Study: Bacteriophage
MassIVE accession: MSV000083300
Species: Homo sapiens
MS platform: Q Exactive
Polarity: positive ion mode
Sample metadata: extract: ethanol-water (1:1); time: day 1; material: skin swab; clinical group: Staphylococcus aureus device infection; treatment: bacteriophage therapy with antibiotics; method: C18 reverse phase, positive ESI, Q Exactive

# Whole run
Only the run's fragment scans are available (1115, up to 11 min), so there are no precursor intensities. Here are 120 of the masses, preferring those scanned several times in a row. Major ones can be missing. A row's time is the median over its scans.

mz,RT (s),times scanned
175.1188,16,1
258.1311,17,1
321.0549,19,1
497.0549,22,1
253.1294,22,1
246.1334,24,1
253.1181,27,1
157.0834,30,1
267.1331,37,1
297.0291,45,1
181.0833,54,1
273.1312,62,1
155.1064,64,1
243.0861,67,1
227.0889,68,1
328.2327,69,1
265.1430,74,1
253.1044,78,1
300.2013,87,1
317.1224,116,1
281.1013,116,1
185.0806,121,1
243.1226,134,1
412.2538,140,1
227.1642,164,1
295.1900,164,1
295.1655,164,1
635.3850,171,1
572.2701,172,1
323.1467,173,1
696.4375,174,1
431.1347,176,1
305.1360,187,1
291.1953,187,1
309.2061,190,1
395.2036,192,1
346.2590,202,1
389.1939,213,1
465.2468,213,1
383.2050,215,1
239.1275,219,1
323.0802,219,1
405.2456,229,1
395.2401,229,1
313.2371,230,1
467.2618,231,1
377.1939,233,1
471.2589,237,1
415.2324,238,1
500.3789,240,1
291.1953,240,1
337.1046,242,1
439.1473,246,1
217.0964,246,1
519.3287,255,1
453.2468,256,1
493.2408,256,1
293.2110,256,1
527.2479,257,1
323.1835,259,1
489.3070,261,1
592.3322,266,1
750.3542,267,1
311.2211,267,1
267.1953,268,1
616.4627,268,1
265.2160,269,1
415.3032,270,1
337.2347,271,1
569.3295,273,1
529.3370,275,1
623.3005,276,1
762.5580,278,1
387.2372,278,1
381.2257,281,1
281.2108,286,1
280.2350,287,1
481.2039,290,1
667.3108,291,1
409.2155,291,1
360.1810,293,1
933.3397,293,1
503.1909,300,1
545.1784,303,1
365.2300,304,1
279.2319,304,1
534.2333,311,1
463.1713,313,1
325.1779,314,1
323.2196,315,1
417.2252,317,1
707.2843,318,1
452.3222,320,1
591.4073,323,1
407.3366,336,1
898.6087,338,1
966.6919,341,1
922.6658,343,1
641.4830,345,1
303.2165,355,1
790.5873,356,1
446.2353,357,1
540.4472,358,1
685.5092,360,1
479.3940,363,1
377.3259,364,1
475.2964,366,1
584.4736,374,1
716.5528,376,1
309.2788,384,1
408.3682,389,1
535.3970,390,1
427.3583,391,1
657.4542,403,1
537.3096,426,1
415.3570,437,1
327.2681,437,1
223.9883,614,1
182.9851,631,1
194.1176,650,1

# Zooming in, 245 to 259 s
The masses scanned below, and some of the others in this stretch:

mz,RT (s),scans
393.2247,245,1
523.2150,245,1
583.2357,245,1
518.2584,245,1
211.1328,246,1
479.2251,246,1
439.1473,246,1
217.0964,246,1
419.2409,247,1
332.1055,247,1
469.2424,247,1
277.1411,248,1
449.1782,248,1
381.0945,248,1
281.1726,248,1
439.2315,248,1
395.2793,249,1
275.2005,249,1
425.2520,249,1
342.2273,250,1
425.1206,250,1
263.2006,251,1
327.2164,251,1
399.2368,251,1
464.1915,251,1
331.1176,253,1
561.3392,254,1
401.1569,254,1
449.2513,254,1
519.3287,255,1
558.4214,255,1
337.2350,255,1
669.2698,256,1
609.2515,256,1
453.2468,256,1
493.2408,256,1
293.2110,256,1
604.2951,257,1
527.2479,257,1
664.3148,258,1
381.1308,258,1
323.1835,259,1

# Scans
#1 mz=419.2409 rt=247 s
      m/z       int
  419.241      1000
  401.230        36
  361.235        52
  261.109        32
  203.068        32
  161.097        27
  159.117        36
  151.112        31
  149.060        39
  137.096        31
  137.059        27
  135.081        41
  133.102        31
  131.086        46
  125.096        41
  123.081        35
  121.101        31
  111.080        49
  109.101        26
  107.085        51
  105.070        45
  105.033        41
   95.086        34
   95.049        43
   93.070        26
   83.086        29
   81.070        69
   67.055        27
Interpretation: Likely formula C22H36O6 ([M+Na]+, ion C22H36NaO6+). This scan alone may not settle the call.
Annotated peaks:
- 419.241 = precursor
- 401.230 = C22H34NaO5+ loss of H2O
- 361.235 = C20H34NaO4+ loss of C2H2O2
- 261.109 = C13H18NaO4+ loss of C9H18O2
- 203.068 = C10H12NaO3+
- 161.097 = C11H13O+
- 159.117 = C12H15+
- 151.112 = C10H15O+
- 149.060 = C9H9O2+
- 137.096 = C9H13O+
- 137.059 = C8H9O2+
- 135.081 = C9H11O+
- 133.102 = C10H13+
- 131.086 = C10H11+
- 125.096 = C8H13O+
- 123.081 = C8H11O+
- 121.101 = C9H13+
- 111.080 = C7H11O+
- 109.101 = C8H13+
- 107.085 = C8H11+
- 105.070 = C8H9+
- 105.033 = C7H5O+
- 95.086 = C7H11+
- 95.049 = C6H7O+
- 93.070 = C7H9+
- 83.086 = C6H11+
- 81.070 = C6H9+
- 67.055 = C5H7+

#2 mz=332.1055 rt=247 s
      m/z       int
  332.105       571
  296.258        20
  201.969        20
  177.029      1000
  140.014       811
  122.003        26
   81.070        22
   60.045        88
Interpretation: Ion formula probably C12H24NNaO4PS+.
Annotated peaks:
- 332.105 = precursor
- 177.029 = C4H11NaO4P+ loss of C8H13NS
- 60.045 = C2H6NO+

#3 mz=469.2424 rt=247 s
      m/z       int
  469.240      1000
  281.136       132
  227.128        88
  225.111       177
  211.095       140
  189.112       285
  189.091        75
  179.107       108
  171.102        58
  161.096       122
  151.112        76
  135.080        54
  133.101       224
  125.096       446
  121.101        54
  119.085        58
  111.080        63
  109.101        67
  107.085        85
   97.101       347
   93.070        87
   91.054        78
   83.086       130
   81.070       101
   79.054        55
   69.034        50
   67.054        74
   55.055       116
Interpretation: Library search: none. Formula: undetermined. Fragments with one fitting formula: 171.102 C9H15O3+, 151.112 C10H15O+, 135.080 C9H11O+, 133.101 C10H13+, 125.096 C8H13O+, 121.101 C9H13+, 119.085 C9H11+, 111.080 C7H11O+, 109.101 C8H13+, 107.085 C8H11+, 97.101 C7H13+, 93.070 C7H9+, 91.054 C7H7+, 83.086 C6H11+, 81.070 C6H9+, 79.054 C6H7+, 69.034 C4H5O+, 67.054 C5H7+, 55.055 C4H7+. Commonly read as 91.054 (benzyl or tropylium), though other structures fit.

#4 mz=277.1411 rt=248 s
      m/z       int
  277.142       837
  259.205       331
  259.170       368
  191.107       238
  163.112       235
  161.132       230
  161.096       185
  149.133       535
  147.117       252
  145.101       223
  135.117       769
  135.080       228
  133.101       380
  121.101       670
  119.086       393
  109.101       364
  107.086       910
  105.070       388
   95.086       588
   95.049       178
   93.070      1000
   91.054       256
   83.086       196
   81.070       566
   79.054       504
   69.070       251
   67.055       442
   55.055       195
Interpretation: Likely formula C14H22O4 ([M+Na]+, ion C14H22NaO4+).
Annotated peaks:
- 277.142 = precursor
- 191.107 = C12H15O2+
- 163.112 = C11H15O+ loss of C3H7NaO3
- 161.132 = C12H17+ loss of C2H5NaO4
- 161.096 = C11H13O+
- 149.133 = C11H17+ loss of C3H5NaO4
- 147.117 = C11H15+ loss of C3H7NaO4
- 145.101 = C11H13+
- 135.117 = C10H15+ loss of C4H7NaO4
- 135.080 = C9H11O+ loss of C5H11NaO3
- 133.101 = C10H13+ loss of C4H9NaO4
- 121.101 = C9H13+ loss of C5H9NaO4
- 119.086 = C9H11+ loss of C5H11NaO4
- 109.101 = C8H13+ loss of C6H9NaO4
- 107.086 = C8H11+ loss of C6H11NaO4
- 105.070 = C8H9+ loss of C6H13NaO4
- 95.086 = C7H11+ loss of C7H11NaO4
- 95.049 = C6H7O+ loss of C8H15NaO3
- 93.070 = C7H9+ loss of C7H13NaO4
- 91.054 = C7H7+ loss of C7H15NaO4
- 83.086 = C6H11+ loss of C8H11NaO4
- 81.070 = C6H9+ loss of C8H13NaO4
- 79.054 = C6H7+ loss of C8H15NaO4
- 69.070 = C5H9+
- 67.055 = C5H7+
- 55.055 = C4H7+

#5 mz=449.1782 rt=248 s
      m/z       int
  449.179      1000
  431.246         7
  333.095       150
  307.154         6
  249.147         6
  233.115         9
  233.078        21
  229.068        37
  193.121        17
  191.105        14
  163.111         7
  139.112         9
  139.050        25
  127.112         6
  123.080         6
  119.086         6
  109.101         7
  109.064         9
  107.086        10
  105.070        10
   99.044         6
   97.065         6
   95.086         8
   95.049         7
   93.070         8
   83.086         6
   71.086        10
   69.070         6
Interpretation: Ion formula probably C21H30NaO9+. This scan alone may not settle the call.
Annotated peaks:
- 449.179 = precursor
- 333.095 = C15H18NaO7+ loss of C6H12O2
- 307.154 = C17H23O5+ loss of C4H7NaO4
- 233.115 = C12H18NaO3+
- 233.078 = C11H14NaO4+
- 229.068 = C8H14NaO6+
- 193.121 = C10H18NaO2+
- 191.105 = C10H16NaO2+
- 163.111 = C11H15O+
- 139.112 = C9H15O+
- 127.112 = C8H15O+
- 123.080 = C8H11O+
- 109.101 = C8H13+
- 109.064 = C7H9O+
- 107.086 = C8H11+
- 105.070 = C8H9+
- 99.044 = C5H7O2+
- 95.086 = C7H11+
- 95.049 = C6H7O+
- 93.070 = C7H9+
- 71.086 = C5H11+
- 69.070 = C5H9+

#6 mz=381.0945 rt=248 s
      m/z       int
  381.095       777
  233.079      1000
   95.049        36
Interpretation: Likely formula C19H18O7 ([M+Na]+, ion C19H18NaO7+). This scan alone may not settle the call.
Annotated peaks:
- 381.095 = precursor
- 233.079 = C11H14NaO4+ loss of C8H4O3

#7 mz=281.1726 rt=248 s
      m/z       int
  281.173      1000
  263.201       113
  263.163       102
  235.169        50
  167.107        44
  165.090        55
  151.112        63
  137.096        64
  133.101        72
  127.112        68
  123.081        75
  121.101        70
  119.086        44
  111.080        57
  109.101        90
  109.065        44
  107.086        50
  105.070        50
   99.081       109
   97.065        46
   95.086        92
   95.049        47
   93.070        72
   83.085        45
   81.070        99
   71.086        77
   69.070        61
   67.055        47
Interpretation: Ion formula probably C14H26NaO4+. This scan alone may not settle the call.
Structure candidates for C14H26O4 [M+Na]+, most likely first:
- 0.14 Tetradecanedioic acid, O=C(O)CCCCCCCCCCCCC(=O)O
- 0.86 not listed
Annotated peaks:
- 281.173 = precursor
- 167.107 = C10H15O2+
- 151.112 = C10H15O+
- 137.096 = C9H13O+
- 133.101 = C10H13+
- 127.112 = C8H15O+ loss of C6H11NaO3
- 123.081 = C8H11O+
- 121.101 = C9H13+
- 119.086 = C9H11+
- 111.080 = C7H11O+ loss of C7H15NaO3
- 109.101 = C8H13+ loss of C6H13NaO4
- 109.065 = C7H9O+
- 107.086 = C8H11+
- 105.070 = C8H9+
- 99.081 = C6H11O+ loss of C8H15NaO3
- 97.065 = C6H9O+ loss of C8H17NaO3
- 95.086 = C7H11+ loss of C7H15NaO4
- 95.049 = C6H7O+
- 93.070 = C7H9+
- 83.085 = C6H11+ loss of C8H15NaO4
- 81.070 = C6H9+
- 71.086 = C5H11+
- 69.070 = C5H9+
- 67.055 = C5H7+

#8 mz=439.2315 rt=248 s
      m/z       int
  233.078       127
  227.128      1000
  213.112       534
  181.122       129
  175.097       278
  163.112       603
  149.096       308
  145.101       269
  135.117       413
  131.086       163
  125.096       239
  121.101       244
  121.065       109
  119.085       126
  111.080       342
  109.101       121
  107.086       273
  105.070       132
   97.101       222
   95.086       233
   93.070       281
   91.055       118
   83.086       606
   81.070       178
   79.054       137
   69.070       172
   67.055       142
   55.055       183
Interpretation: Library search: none. Ranked ion formulas (unconfirmed): C23H35O8+, score 0.31. Fragments with one fitting formula: 163.112 C11H15O+, 149.096 C10H13O+, 145.101 C11H13+, 135.117 C10H15+, 131.086 C10H11+, 125.096 C8H13O+, 121.101 C9H13+, 121.065 C8H9O+, 119.085 C9H11+, 111.080 C7H11O+, 109.101 C8H13+, 107.086 C8H11+, 105.070 C8H9+, 97.101 C7H13+, 95.086 C7H11+, 93.070 C7H9+, 91.055 C7H7+, 83.086 C6H11+, 81.070 C6H9+, 79.054 C6H7+, 69.070 C5H9+, 67.055 C5H7+.

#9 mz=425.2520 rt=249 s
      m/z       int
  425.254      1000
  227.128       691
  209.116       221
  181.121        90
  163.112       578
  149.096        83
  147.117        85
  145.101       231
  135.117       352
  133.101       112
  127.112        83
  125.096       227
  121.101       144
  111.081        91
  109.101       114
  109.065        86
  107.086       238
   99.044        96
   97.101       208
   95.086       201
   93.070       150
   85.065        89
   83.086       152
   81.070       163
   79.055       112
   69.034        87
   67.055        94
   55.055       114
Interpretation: Ion formula probably C23H37O7+. This scan alone may not settle the call.
Annotated peaks:
- 425.254 = precursor
- 227.128 = C12H19O4+ loss of C11H18O3
- 163.112 = C11H15O+
- 149.096 = C10H13O+
- 147.117 = C11H15+
- 145.101 = C11H13+
- 135.117 = C10H15+
- 133.101 = C10H13+
- 127.112 = C8H15O+
- 125.096 = C8H13O+
- 121.101 = C9H13+
- 111.081 = C7H11O+
- 109.101 = C8H13+
- 109.065 = C7H9O+
- 107.086 = C8H11+
- 99.044 = C5H7O2+
- 97.101 = C7H13+
- 95.086 = C7H11+
- 93.070 = C7H9+
- 85.065 = C5H9O+
- 83.086 = C6H11+
- 81.070 = C6H9+
- 79.055 = C6H7+
- 69.034 = C4H5O+
- 67.055 = C5H7+
- 55.055 = C4H7+

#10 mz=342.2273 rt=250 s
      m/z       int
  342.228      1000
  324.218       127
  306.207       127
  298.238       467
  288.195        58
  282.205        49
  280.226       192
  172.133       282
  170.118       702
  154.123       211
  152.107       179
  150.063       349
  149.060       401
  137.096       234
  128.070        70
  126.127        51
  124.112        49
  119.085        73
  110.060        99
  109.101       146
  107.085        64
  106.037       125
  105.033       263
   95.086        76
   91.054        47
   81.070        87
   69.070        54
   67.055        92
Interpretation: Ion formula C18H32NO5+; adduct and structure open. This scan alone may not settle the call.
Annotated peaks:
- 342.228 = precursor
- 324.218 = C18H30NO4+ loss of H2O
- 306.207 = C18H28NO3+ loss of 2 H2O
- 298.238 = C17H32NO3+ loss of CO2
- 288.195 = C18H26NO2+ loss of 3 H2O
- 280.226 = C17H30NO2+ loss of CH2O3
- 172.133 = C9H18NO2+ loss of C9H14O3
- 170.118 = C9H16NO2+ loss of C9H16O3
- 154.123 = C9H16NO+ loss of C9H16O4
- 152.107 = C9H14NO+ loss of C9H18O4
- 149.060 = C9H9O2+
- 137.096 = C9H13O+
- 128.070 = C6H10NO2+
- 126.127 = C8H16N+
- 124.112 = C8H14N+
- 119.085 = C9H11+
- 110.060 = C6H8NO+
- 109.101 = C8H13+
- 107.085 = C8H11+
- 105.033 = C7H5O+
- 95.086 = C7H11+
- 91.054 = C7H7+
- 81.070 = C6H9+
- 69.070 = C5H9+
- 67.055 = C5H7+

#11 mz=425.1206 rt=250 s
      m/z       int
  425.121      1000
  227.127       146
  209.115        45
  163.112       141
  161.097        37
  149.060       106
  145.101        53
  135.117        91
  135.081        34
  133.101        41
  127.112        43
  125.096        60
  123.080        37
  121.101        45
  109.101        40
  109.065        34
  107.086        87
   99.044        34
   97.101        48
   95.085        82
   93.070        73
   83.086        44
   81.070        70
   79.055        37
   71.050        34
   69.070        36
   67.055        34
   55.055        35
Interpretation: Ion formula probably C21H22NaO8+. This scan alone may not settle the call.
Annotated peaks:
- 425.121 = precursor
- 163.112 = C11H15O+
- 161.097 = C11H13O+
- 149.060 = C9H9O2+
- 145.101 = C11H13+
- 135.117 = C10H15+
- 135.081 = C9H11O+
- 133.101 = C10H13+
- 127.112 = C8H15O+
- 125.096 = C8H13O+
- 123.080 = C8H11O+
- 121.101 = C9H13+
- 109.101 = C8H13+
- 109.065 = C7H9O+
- 107.086 = C8H11+
- 99.044 = C5H7O2+
- 97.101 = C7H13+
- 95.085 = C7H11+
- 93.070 = C7H9+
- 83.086 = C6H11+
- 81.070 = C6H9+
- 79.055 = C6H7+
- 71.050 = C4H7O+
- 69.070 = C5H9+
- 67.055 = C5H7+
- 55.055 = C4H7+

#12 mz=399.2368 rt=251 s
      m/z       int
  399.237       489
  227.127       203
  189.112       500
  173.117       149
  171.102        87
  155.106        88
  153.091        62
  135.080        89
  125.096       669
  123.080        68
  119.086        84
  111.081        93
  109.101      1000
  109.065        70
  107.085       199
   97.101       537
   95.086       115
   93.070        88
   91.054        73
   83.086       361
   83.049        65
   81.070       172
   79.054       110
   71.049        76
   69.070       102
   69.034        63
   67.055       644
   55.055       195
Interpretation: Likely formula C21H34O7 ([M+H]+, ion C21H35O7+).
Annotated peaks:
- 399.237 = precursor
- 227.127 = C12H19O4+ loss of C9H16O3
- 189.112 = C9H17O4+
- 173.117 = C9H17O3+
- 171.102 = C9H15O3+
- 155.106 = C9H15O2+
- 153.091 = C9H13O2+
- 135.080 = C9H11O+
- 125.096 = C8H13O+
- 123.080 = C8H11O+
- 119.086 = C9H11+
- 111.081 = C7H11O+
- 109.101 = C8H13+
- 109.065 = C7H9O+
- 107.085 = C8H11+
- 97.101 = C7H13+
- 95.086 = C7H11+
- 93.070 = C7H9+
- 91.054 = C7H7+
- 83.086 = C6H11+
- 83.049 = C5H7O+
- 81.070 = C6H9+
- 79.054 = C6H7+
- 71.049 = C4H7O+
- 69.070 = C5H9+
- 69.034 = C4H5O+
- 67.055 = C5H7+
- 55.055 = C4H7+

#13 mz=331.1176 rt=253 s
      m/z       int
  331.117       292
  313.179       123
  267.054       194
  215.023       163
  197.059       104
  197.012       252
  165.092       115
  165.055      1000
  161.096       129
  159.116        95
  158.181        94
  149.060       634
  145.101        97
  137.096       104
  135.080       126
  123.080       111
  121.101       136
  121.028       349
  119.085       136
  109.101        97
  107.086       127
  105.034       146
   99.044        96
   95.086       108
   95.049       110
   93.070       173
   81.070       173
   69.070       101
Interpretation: Ion formula probably C18H19O6+.
Structure candidates for C18H18O6 [M+H]+, most likely first:
- 0.09 O=C(OCCOCCOC(=O)c1ccc(O)cc1)c1ccccc1 (in silico)
- 0.08 O=C(OCCOCCOC(=O)c1ccccc1O)c1ccccc1 (in silico)
- 0.83 not listed
Annotated peaks:
- 331.117 = precursor
- 197.059 = C13H9O2+ loss of C5H10O4
- 165.092 = C10H13O2+ loss of C8H6O4
- 165.055 = C9H9O3+ loss of C9H10O3
- 161.096 = C11H13O+ loss of C7H6O5
- 159.116 = C12H15+ loss of C6H4O6
- 149.060 = C9H9O2+ loss of C9H10O4
- 145.101 = C11H13+ loss of C7H6O6
- 137.096 = C9H13O+ loss of C9H6O5
- 135.080 = C9H11O+ loss of C9H8O5
- 123.080 = C8H11O+
- 121.101 = C9H13+
- 121.028 = C7H5O2+
- 119.085 = C9H11+
- 109.101 = C8H13+
- 107.086 = C8H11+
- 105.034 = C7H5O+
- 99.044 = C5H7O2+
- 95.086 = C7H11+
- 95.049 = C6H7O+
- 93.070 = C7H9+
- 81.070 = C6H9+
- 69.070 = C5H9+

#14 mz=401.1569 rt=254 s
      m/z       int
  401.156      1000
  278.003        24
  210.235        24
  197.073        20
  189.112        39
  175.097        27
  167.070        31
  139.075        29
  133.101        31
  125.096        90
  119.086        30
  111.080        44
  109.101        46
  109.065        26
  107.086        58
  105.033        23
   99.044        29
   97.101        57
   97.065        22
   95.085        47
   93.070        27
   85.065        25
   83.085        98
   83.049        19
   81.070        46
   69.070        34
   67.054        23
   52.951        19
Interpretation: Ion formula probably C20H26NaO7+.
Annotated peaks:
- 401.156 = precursor
- 189.112 = C9H17O4+
- 175.097 = C8H15O4+
- 167.070 = C9H11O3+
- 139.075 = C8H11O2+
- 133.101 = C10H13+
- 125.096 = C8H13O+
- 119.086 = C9H11+
- 111.080 = C7H11O+
- 109.101 = C8H13+
- 109.065 = C7H9O+
- 107.086 = C8H11+
- 105.033 = C7H5O+
- 99.044 = C5H7O2+
- 97.101 = C7H13+
- 97.065 = C6H9O+
- 95.085 = C7H11+
- 93.070 = C7H9+
- 85.065 = C5H9O+
- 83.085 = C6H11+
- 83.049 = C5H7O+
- 81.070 = C6H9+
- 69.070 = C5H9+
- 67.054 = C5H7+

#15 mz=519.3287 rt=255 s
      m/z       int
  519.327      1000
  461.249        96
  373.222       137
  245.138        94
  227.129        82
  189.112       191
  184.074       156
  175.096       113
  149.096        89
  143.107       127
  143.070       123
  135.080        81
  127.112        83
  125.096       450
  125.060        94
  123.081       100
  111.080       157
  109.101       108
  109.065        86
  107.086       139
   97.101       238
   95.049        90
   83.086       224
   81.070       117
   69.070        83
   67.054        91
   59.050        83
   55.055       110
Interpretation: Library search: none. Ranked ion formulas (unconfirmed): C28H48NaO7+, score 0.26. Fragments with one fitting formula: 143.107 C8H15O2+, 143.070 C7H11O3+, 127.112 C8H15O+, 125.096 C8H13O+, 125.060 C7H9O2+, 123.081 C8H11O+, 111.080 C7H11O+, 109.101 C8H13+, 109.065 C7H9O+, 107.086 C8H11+, 97.101 C7H13+, 95.049 C6H7O+, 83.086 C6H11+, 81.070 C6H9+, 69.070 C5H9+, 67.054 C5H7+, 59.050 C3H7O+, 55.055 C4H7+.

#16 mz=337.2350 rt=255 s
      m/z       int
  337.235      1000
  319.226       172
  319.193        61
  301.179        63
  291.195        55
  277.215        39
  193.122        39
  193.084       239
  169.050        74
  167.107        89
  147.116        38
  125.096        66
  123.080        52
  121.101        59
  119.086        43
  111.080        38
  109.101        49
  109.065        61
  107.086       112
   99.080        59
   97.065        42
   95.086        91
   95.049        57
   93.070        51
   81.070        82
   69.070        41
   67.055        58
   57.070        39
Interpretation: Ion formula probably C18H34NaO4+.
Annotated peaks:
- 337.235 = precursor
- 277.215 = C18H29O2+
- 193.084 = C9H14NaO3+ loss of C9H20O
- 167.107 = C10H15O2+
- 147.116 = C11H15+
- 125.096 = C8H13O+
- 123.080 = C8H11O+
- 121.101 = C9H13+
- 119.086 = C9H11+
- 111.080 = C7H11O+
- 109.101 = C8H13+
- 109.065 = C7H9O+
- 107.086 = C8H11+
- 99.080 = C6H11O+
- 97.065 = C6H9O+
- 95.086 = C7H11+
- 95.049 = C6H7O+
- 93.070 = C7H9+
- 81.070 = C6H9+
- 69.070 = C5H9+
- 67.055 = C5H7+
- 57.070 = C4H9+

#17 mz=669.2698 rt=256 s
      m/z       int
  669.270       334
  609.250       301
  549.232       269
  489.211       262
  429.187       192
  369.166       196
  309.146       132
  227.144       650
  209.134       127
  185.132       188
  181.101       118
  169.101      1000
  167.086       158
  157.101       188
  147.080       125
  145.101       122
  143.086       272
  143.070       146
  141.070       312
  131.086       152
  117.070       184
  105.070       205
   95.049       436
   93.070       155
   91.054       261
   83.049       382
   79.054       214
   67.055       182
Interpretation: Likely formula C30H46O15 ([M+Na]+, ion C30H46NaO15+). This ion alone may not settle the call.
Annotated peaks:
- 669.270 = precursor
- 609.250 = C28H42NaO13+ loss of C2H4O2
- 489.211 = C24H34NaO9+ loss of C6H12O6
- 429.187 = C22H30NaO7+
- 309.146 = C18H22NaO3+
- 227.144 = C16H19O+
- 185.132 = C14H17+
- 181.101 = C14H13+
- 169.101 = C13H13+
- 167.086 = C13H11+
- 157.101 = C12H13+
- 147.080 = C10H11O+
- 145.101 = C11H13+
- 143.086 = C11H11+
- 143.070 = C7H11O3+
- 141.070 = C11H9+
- 131.086 = C10H11+
- 117.070 = C9H9+
- 105.070 = C8H9+
- 95.049 = C6H7O+
- 93.070 = C7H9+
- 91.054 = C7H7+
- 83.049 = C5H7O+
- 79.054 = C6H7+
- 67.055 = C5H7+

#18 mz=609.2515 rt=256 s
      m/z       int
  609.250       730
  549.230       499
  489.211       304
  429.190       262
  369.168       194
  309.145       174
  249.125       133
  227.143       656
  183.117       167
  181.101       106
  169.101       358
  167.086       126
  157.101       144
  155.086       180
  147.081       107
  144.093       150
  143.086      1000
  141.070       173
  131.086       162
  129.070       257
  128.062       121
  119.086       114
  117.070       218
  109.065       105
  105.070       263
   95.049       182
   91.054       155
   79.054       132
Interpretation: Likely formula C28H42O13 ([M+Na]+, ion C28H42NaO13+).
Annotated peaks:
- 609.250 = precursor
- 549.230 = C26H38NaO11+ loss of C2H4O2
- 429.190 = C22H30NaO7+ loss of C6H12O6
- 369.168 = C20H26NaO5+
- 309.145 = C18H22NaO3+
- 249.125 = C16H18NaO+
- 227.143 = C16H19O+
- 183.117 = C14H15+
- 181.101 = C14H13+
- 169.101 = C13H13+
- 167.086 = C13H11+
- 157.101 = C12H13+
- 155.086 = C12H11+
- 147.081 = C10H11O+
- 144.093 = C11H12+•
- 143.086 = C11H11+
- 141.070 = C11H9+
- 131.086 = C10H11+
- 129.070 = C10H9+
- 128.062 = C10H8+•
- 119.086 = C9H11+
- 117.070 = C9H9+
- 109.065 = C7H9O+
- 105.070 = C8H9+
- 95.049 = C6H7O+
- 91.054 = C7H7+
- 79.054 = C6H7+

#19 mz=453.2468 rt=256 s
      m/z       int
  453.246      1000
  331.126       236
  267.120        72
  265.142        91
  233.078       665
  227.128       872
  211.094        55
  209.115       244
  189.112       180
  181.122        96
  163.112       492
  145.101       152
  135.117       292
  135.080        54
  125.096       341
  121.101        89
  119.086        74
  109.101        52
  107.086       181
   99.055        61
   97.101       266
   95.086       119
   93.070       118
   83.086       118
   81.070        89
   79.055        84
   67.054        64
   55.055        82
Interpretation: The ion at 227.128 would be the monomer if this is a proton-bound dimer. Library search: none. Formula: undetermined. Fragments with one fitting formula: 163.112 C11H15O+, 145.101 C11H13+, 135.117 C10H15+, 135.080 C9H11O+, 125.096 C8H13O+, 121.101 C9H13+, 119.086 C9H11+, 109.101 C8H13+, 107.086 C8H11+, 99.055 C4H7N2O+, 97.101 C7H13+, 95.086 C7H11+, 93.070 C7H9+, 83.086 C6H11+, 81.070 C6H9+, 79.055 C6H7+, 67.054 C5H7+, 55.055 C4H7+.

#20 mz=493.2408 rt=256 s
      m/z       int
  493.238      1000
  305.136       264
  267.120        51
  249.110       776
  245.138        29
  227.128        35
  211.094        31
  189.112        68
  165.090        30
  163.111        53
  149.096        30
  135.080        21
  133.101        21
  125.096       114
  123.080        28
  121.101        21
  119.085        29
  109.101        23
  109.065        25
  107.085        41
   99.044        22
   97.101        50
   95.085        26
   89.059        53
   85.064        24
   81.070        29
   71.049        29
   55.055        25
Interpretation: Likely formula C24H38O9 ([M+Na]+, ion C24H38NaO9+).
Annotated peaks:
- 493.238 = precursor
- 305.136 = C15H22NaO5+ loss of C9H16O4
- 267.120 = C12H20NaO5+
- 249.110 = C12H18NaO4+
- 227.128 = C12H19O4+
- 211.094 = C9H16NaO4+
- 189.112 = C9H17O4+
- 163.111 = C11H15O+
- 125.096 = C8H13O+
- 107.085 = C8H11+
- 97.101 = C7H13+
- 89.059 = C4H9O2+

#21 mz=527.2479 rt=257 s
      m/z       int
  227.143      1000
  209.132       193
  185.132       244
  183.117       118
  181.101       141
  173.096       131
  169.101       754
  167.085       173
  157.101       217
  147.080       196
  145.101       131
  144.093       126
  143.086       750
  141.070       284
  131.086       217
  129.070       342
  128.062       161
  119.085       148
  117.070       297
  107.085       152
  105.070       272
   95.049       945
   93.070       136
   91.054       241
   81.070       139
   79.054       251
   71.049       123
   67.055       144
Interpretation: Likely formula C26H38O11 ([M+H]+, ion C26H39O11+).
Annotated peaks:
- 227.143 = C16H19O+
- 209.132 = C16H17+
- 185.132 = C14H17+
- 183.117 = C14H15+
- 181.101 = C14H13+
- 173.096 = C12H13O+
- 169.101 = C13H13+
- 167.085 = C13H11+
- 157.101 = C12H13+
- 147.080 = C10H11O+
- 145.101 = C11H13+
- 144.093 = C11H12+•
- 143.086 = C11H11+
- 141.070 = C11H9+
- 131.086 = C10H11+
- 129.070 = C10H9+
- 128.062 = C10H8+•
- 119.085 = C9H11+
- 117.070 = C9H9+
- 107.085 = C8H11+
- 105.070 = C8H9+
- 95.049 = C6H7O+
- 93.070 = C7H9+
- 91.054 = C7H7+
- 81.070 = C6H9+
- 79.054 = C6H7+
- 71.049 = C4H7O+
- 67.055 = C5H7+

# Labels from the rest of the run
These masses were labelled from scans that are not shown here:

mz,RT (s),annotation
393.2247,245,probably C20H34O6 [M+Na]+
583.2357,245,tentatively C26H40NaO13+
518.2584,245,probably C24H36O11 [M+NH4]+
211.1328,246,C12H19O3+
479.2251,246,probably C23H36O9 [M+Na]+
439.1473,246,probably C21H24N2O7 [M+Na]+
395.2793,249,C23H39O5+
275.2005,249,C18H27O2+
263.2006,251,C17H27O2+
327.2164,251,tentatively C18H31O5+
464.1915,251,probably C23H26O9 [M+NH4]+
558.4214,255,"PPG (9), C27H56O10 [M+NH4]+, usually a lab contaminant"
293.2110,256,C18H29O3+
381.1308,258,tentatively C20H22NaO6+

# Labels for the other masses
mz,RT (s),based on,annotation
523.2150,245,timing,probably [M+Na]+ of the molecule that gives 518.2584 (C24H36O11)
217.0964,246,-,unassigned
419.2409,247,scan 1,probably C22H36O6 [M+Na]+
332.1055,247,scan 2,tentatively C12H24NNaO4PS+
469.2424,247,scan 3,unassigned
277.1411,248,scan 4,probably C14H22O4 [M+Na]+
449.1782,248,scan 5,tentatively C21H30NaO9+
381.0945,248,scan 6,probably C19H18O7 [M+Na]+
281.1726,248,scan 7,tentatively C14H26NaO4+
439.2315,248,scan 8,unassigned
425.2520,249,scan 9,tentatively C23H37O7+
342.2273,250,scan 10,probably C18H32NO5+
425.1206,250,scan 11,tentatively C21H22NaO8+
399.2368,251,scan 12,probably C21H34O7 [M+H]+
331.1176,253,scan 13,tentatively C18H19O6+
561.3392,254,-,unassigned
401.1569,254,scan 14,tentatively C20H26NaO7+
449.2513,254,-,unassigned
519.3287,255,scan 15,unassigned
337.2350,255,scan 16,tentatively C18H34NaO4+
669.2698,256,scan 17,probably C30H46O15 [M+Na]+
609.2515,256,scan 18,probably C28H42O13 [M+Na]+
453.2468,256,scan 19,unassigned
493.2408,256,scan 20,probably C24H38O9 [M+Na]+
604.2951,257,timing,probably [M+NH4]+ of the molecule that gives 609.2515 (C28H42O13)
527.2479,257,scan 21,probably C26H38O11 [M+H]+
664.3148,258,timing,probably [M+NH4]+ of the molecule that gives 669.2698 (C30H46O15)
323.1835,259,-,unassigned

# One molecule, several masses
- At 245 s, 2 masses probably come from one molecule, C24H36O11: 518.2584 [M+NH4]+ and 523.2150 [M+Na]+.
- At 256 s, 2 masses probably come from one molecule, C30H46O15: 669.2698 [M+Na]+ and 664.3148 [M+NH4]+.
- At 256 s, 2 masses probably come from one molecule, C28H42O13: 609.2515 [M+Na]+ and 604.2951 [M+NH4]+.